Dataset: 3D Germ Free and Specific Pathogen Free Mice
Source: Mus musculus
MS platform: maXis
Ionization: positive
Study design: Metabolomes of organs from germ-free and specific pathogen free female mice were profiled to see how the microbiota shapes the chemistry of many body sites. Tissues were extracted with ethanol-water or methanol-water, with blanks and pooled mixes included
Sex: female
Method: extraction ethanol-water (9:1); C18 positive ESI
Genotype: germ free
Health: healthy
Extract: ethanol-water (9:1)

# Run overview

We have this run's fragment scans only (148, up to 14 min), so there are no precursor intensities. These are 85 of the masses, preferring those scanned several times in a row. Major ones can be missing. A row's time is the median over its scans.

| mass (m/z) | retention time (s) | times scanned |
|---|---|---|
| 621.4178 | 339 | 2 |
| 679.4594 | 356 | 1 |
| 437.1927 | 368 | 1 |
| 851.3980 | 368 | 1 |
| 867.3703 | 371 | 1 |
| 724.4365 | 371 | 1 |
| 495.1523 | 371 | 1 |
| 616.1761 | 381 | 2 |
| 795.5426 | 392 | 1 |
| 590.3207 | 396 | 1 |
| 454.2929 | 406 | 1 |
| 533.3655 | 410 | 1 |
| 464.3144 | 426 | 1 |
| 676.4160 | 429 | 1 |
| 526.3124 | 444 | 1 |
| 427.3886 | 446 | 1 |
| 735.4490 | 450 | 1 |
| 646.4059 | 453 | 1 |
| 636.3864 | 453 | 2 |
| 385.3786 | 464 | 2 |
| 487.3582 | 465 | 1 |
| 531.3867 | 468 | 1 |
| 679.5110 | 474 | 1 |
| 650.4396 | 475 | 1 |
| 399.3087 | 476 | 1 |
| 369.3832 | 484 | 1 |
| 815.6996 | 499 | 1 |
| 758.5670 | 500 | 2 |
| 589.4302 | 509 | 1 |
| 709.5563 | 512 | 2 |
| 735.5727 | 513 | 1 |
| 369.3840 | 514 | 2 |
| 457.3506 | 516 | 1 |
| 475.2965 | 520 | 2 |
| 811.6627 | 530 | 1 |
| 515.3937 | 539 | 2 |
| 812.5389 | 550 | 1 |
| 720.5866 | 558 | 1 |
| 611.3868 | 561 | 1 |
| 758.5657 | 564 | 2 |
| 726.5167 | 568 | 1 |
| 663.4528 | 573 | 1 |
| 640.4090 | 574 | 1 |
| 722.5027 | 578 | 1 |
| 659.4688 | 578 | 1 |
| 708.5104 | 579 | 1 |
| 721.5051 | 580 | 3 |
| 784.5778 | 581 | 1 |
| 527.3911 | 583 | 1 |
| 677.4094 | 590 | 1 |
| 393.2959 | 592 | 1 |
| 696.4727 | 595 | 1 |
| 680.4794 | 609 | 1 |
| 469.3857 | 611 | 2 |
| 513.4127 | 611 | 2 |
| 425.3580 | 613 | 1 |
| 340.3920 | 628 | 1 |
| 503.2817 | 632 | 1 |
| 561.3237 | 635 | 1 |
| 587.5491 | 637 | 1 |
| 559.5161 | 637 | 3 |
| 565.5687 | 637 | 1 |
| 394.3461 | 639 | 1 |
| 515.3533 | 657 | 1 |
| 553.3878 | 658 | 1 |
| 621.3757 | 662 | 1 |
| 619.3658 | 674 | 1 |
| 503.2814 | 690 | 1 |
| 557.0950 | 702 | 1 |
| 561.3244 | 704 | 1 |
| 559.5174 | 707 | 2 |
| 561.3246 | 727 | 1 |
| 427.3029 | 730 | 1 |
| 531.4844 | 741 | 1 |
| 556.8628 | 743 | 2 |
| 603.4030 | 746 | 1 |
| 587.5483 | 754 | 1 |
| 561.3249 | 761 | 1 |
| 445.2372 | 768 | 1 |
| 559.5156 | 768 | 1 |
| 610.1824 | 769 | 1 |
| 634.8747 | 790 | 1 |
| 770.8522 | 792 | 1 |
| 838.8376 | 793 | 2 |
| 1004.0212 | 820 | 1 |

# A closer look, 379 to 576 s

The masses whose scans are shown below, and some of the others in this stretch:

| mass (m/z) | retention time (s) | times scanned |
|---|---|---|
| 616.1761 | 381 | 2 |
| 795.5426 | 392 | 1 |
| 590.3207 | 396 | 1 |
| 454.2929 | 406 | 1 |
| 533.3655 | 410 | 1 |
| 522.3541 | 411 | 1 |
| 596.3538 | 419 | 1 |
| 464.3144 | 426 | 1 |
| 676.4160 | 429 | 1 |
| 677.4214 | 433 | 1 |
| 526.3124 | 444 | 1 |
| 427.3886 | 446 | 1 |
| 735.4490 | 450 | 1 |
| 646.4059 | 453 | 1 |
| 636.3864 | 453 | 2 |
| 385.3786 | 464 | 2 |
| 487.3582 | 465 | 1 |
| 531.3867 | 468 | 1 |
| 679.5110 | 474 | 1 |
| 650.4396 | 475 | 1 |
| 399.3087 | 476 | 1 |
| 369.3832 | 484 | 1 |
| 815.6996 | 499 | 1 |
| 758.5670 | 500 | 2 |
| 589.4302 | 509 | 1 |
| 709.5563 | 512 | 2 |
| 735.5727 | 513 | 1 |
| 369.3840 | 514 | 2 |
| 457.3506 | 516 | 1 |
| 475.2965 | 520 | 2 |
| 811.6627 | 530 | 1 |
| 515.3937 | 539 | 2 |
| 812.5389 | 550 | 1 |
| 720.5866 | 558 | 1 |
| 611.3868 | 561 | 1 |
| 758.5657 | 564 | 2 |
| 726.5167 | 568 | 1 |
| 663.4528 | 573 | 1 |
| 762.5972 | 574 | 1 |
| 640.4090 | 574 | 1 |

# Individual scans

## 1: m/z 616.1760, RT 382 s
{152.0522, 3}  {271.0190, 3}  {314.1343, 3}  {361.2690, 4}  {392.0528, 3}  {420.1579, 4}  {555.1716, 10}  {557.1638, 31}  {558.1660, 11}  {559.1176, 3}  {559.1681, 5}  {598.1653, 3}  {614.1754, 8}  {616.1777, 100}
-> Candidate ion formulas, none certain: C26H32F2N3O10S+ 0.14. Mass differences fit H2O to 598.1653.

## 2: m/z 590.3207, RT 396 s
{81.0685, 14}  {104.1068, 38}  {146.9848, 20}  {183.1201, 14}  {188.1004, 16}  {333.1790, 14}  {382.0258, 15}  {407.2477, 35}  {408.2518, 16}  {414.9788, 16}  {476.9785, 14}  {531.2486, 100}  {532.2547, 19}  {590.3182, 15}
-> A weak lead: LPC 22:6, C30H50NO7P, [M+Na]+.
Peak assignments:
  m/z 104.1068 C5H14NO+
  m/z 146.9848 C4H4O4P+
  m/z 333.1790 C14H31NaO5P+
  m/z 531.2486 C27H41NaO7P+ (loss of C3H9N)
  m/z 590.3182 C30H50NNaO7P+ precursor

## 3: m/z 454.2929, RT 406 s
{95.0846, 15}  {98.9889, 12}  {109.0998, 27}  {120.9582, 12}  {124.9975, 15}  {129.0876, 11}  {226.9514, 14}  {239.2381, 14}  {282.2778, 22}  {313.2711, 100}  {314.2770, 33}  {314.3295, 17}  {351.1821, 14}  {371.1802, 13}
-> lysophosphatidylethanolamine; LPE 16:0; C21H44NO7P; [M+H]+.
Peak assignments:
  m/z 95.0846 C7H11+
  m/z 239.2381 C16H31O+
  m/z 282.2778 C18H36NO+ (loss of C3H9O6P)

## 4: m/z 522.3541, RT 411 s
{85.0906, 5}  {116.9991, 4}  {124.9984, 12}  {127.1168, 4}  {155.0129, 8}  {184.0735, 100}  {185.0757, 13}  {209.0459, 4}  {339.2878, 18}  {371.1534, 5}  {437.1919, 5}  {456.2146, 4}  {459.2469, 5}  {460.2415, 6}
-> Level 3: LPC 18:1 | C26H52NO7P | [M+H]+. The chain is known only by its carbons and double bonds.
Peak assignments:
  m/z 184.0735 C5H15NO4P+
  m/z 339.2878 C21H39O3+ (loss of C5H14NO4P)

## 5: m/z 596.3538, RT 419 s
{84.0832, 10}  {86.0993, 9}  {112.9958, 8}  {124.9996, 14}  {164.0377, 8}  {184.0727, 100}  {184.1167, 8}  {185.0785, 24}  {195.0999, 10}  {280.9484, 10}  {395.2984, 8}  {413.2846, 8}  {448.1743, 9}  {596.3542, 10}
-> Probably PC 20:1;O2, C28H54NO10P, as [M+H]+.
Peak assignments:
  m/z 124.9996 C2H6O4P+
  m/z 184.0727 C5H15NO4P+
  m/z 395.2984 C20H43O7+
  m/z 596.3542 C28H55NO10P+ precursor

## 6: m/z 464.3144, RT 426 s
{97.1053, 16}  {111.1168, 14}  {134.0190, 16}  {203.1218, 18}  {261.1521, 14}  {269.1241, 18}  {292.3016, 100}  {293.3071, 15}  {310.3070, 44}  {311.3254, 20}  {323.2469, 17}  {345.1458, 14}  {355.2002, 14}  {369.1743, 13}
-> A weak lead: LPE O-18:2, C23H46NO6P, [M+H]+.

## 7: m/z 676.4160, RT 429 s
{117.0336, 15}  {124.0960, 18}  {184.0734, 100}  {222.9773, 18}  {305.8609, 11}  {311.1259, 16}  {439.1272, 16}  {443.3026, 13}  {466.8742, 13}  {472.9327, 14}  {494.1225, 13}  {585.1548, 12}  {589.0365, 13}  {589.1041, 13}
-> Tentative composition C34H63NO10P+. This scan alone may not settle the call.

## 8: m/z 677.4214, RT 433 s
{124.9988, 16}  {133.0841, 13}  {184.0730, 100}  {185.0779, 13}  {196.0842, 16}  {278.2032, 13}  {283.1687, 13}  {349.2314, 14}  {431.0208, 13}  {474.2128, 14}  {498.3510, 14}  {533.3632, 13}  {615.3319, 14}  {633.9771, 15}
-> Tentative composition C34H63NO10P+. What was isolated is the M+1 isotope of that ion.

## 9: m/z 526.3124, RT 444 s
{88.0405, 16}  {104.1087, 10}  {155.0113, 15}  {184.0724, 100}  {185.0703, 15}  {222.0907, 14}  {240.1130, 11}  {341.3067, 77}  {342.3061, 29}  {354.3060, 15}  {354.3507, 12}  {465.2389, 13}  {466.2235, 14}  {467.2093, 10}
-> A weak lead: LPS 18:0, C24H48NO9P, [M+H]+.
Peak assignments:
  m/z 155.0113 C3H8O5P+
  m/z 184.0724 C5H15NO4P+
  m/z 222.0907 C15H12NO+
  m/z 341.3067 C21H41O3+ (loss of C3H8NO6P)

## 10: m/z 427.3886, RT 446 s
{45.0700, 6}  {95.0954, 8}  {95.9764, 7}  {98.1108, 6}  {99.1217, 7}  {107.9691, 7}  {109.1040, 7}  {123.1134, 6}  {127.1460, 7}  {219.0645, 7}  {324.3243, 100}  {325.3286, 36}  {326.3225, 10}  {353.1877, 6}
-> C25H51N2O3+; most likely C25H50N2O3 as [M+H]+. No structure assigned.
Peak assignments:
  m/z 45.0700 C3H9+
  m/z 324.3243 C21H42NO+ (loss of C4H9NO2)
Chance of each structure for C25H50N2O3 [M+H]+:
  0.38 carboxymethyl-dimethyl-[3-(octadecanoylamino)propyl]azanium, CCCCCCCCCCCCCCCCCC(=O)NCCC[N+](C)(C)CC(=O)[O-]
  0.07 CC(C)CCCCCCCCCCCCCCC(=O)NCCC[N+](C)(C)CC(=O)[O-]
  0.55 other

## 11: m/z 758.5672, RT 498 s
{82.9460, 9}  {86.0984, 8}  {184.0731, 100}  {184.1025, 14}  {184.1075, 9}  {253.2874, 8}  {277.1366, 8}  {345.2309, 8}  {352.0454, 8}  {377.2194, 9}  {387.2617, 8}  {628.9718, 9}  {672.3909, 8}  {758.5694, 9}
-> phosphatidylcholine; PC 34:2; C42H80NO8P; [M+H]+.
Peak assignments:
  m/z 184.0731 C5H15NO4P+
  m/z 253.2874 C18H37+
  m/z 758.5694 C42H81NO8P+ precursor

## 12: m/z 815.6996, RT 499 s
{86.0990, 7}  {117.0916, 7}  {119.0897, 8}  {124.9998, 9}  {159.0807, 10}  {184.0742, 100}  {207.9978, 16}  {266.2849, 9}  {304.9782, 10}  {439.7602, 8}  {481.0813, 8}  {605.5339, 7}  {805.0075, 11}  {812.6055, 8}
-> Fragments are those of a sphingomyelin. Mass fits SM 42:1;O2, C47H95N2O6P, as [M+H]+.
Peak assignments:
  m/z 117.0916 C6H13O2+
  m/z 124.9998 C2H6O4P+
  m/z 159.0807 C11H11O+
  m/z 184.0742 C5H15NO4P+
  m/z 266.2849 C18H36N+

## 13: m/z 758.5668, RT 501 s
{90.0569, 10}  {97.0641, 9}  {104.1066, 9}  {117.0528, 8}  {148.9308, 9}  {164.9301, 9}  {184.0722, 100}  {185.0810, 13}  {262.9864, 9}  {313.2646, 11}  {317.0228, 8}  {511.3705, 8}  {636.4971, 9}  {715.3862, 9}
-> PC 34:2, C42H80NO8P, [M+H]+; phosphatidylcholine by its class-specific fragments.
Peak assignments:
  m/z 97.0641 C6H9O+
  m/z 104.1066 C5H14NO+
  m/z 184.0722 C5H15NO4P+
  m/z 185.0810 C9H13O4+

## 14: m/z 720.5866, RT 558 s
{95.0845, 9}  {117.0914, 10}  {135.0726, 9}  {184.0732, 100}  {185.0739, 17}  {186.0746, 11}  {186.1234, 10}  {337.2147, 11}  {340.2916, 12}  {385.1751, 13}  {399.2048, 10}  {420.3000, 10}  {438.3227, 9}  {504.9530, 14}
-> [M+H]+ of PC O-32:0, C40H82NO7P (rule-based lipid annotation).
Peak assignments:
  m/z 117.0914 C6H13O2+
  m/z 184.0732 C5H15NO4P+

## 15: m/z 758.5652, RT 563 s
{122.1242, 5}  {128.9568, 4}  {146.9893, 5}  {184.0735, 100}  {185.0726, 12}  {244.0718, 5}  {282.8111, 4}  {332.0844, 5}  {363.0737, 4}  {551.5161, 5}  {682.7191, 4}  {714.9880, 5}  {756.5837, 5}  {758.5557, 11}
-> Fragments are those of a phosphatidylcholine. Mass fits PC 34:2, C42H80NO8P, as [M+H]+.
Peak assignments:
  m/z 184.0735 C5H15NO4P+
  m/z 244.0718 C10H15NO4P+
  m/z 551.5161 C39H67O+

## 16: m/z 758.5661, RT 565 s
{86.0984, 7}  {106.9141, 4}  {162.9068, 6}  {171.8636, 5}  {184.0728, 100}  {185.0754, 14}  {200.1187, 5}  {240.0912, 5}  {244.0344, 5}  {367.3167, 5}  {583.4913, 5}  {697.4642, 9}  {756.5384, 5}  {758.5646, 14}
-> Level 3: PC 34:2 | C42H80NO8P | [M+H]+. Sum composition; the individual chains are not resolved.
Peak assignments:
  m/z 184.0728 C5H15NO4P+
  m/z 758.5646 C42H81NO8P+ precursor

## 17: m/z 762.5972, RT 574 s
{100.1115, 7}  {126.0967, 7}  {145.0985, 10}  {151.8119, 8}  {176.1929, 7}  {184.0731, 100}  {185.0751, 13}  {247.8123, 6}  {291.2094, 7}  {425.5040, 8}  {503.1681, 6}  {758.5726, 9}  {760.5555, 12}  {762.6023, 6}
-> Lipid: PC 34:0 (C42H84NO8P, [M+H]+). Sum composition; the individual chains are not resolved.
Peak assignments:
  m/z 100.1115 C6H14N+
  m/z 184.0731 C5H15NO4P+
  m/z 762.6023 C42H85NO8P+ precursor

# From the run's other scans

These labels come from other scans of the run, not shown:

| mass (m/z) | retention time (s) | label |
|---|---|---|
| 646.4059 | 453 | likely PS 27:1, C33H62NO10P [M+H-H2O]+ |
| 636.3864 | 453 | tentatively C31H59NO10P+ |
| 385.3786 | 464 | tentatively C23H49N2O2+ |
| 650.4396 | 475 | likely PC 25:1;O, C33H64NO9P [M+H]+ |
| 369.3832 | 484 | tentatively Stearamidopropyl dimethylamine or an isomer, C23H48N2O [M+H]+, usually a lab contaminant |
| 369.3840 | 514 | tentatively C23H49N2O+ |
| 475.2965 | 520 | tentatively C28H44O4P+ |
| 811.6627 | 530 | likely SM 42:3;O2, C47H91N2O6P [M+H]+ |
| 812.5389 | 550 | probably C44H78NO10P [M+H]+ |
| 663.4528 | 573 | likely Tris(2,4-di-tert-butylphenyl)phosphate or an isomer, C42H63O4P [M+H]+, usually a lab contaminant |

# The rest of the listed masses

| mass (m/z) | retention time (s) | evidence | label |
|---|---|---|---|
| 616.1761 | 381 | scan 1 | unassigned |
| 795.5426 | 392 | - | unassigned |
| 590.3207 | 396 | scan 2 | tentatively LPC 22:6, C30H50NO7P [M+Na]+ |
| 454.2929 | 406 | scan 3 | LPE 16:0, C21H44NO7P [M+H]+ |
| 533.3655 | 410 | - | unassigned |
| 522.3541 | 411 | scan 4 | LPC 18:1, C26H52NO7P [M+H]+ |
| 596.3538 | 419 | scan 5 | likely PC 20:1;O2, C28H54NO10P [M+H]+ |
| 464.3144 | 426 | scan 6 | tentatively LPE O-18:2, C23H46NO6P [M+H]+ |
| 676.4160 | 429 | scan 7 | tentatively C34H63NO10P+ |
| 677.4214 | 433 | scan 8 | perhaps an isotope peak of C34H63NO10P+ |
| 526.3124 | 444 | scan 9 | tentatively LPS 18:0, C24H48NO9P [M+H]+ |
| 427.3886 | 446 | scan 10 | probably C25H50N2O3 [M+H]+ |
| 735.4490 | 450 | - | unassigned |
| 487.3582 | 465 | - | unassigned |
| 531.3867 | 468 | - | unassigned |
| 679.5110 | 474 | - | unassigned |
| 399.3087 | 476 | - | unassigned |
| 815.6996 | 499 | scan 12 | SM 42:1;O2, C47H95N2O6P [M+H]+ |
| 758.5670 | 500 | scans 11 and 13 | PC 34:2, C42H80NO8P [M+H]+ |
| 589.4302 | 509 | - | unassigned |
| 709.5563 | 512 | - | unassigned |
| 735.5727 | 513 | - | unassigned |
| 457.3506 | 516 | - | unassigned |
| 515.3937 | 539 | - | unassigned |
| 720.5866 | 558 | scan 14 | PC O-32:0, C40H82NO7P [M+H]+ |
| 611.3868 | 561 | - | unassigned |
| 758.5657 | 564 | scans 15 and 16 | PC 34:2, C42H80NO8P [M+H]+ |
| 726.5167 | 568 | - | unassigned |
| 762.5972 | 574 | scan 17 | PC 34:0, C42H84NO8P [M+H]+ |
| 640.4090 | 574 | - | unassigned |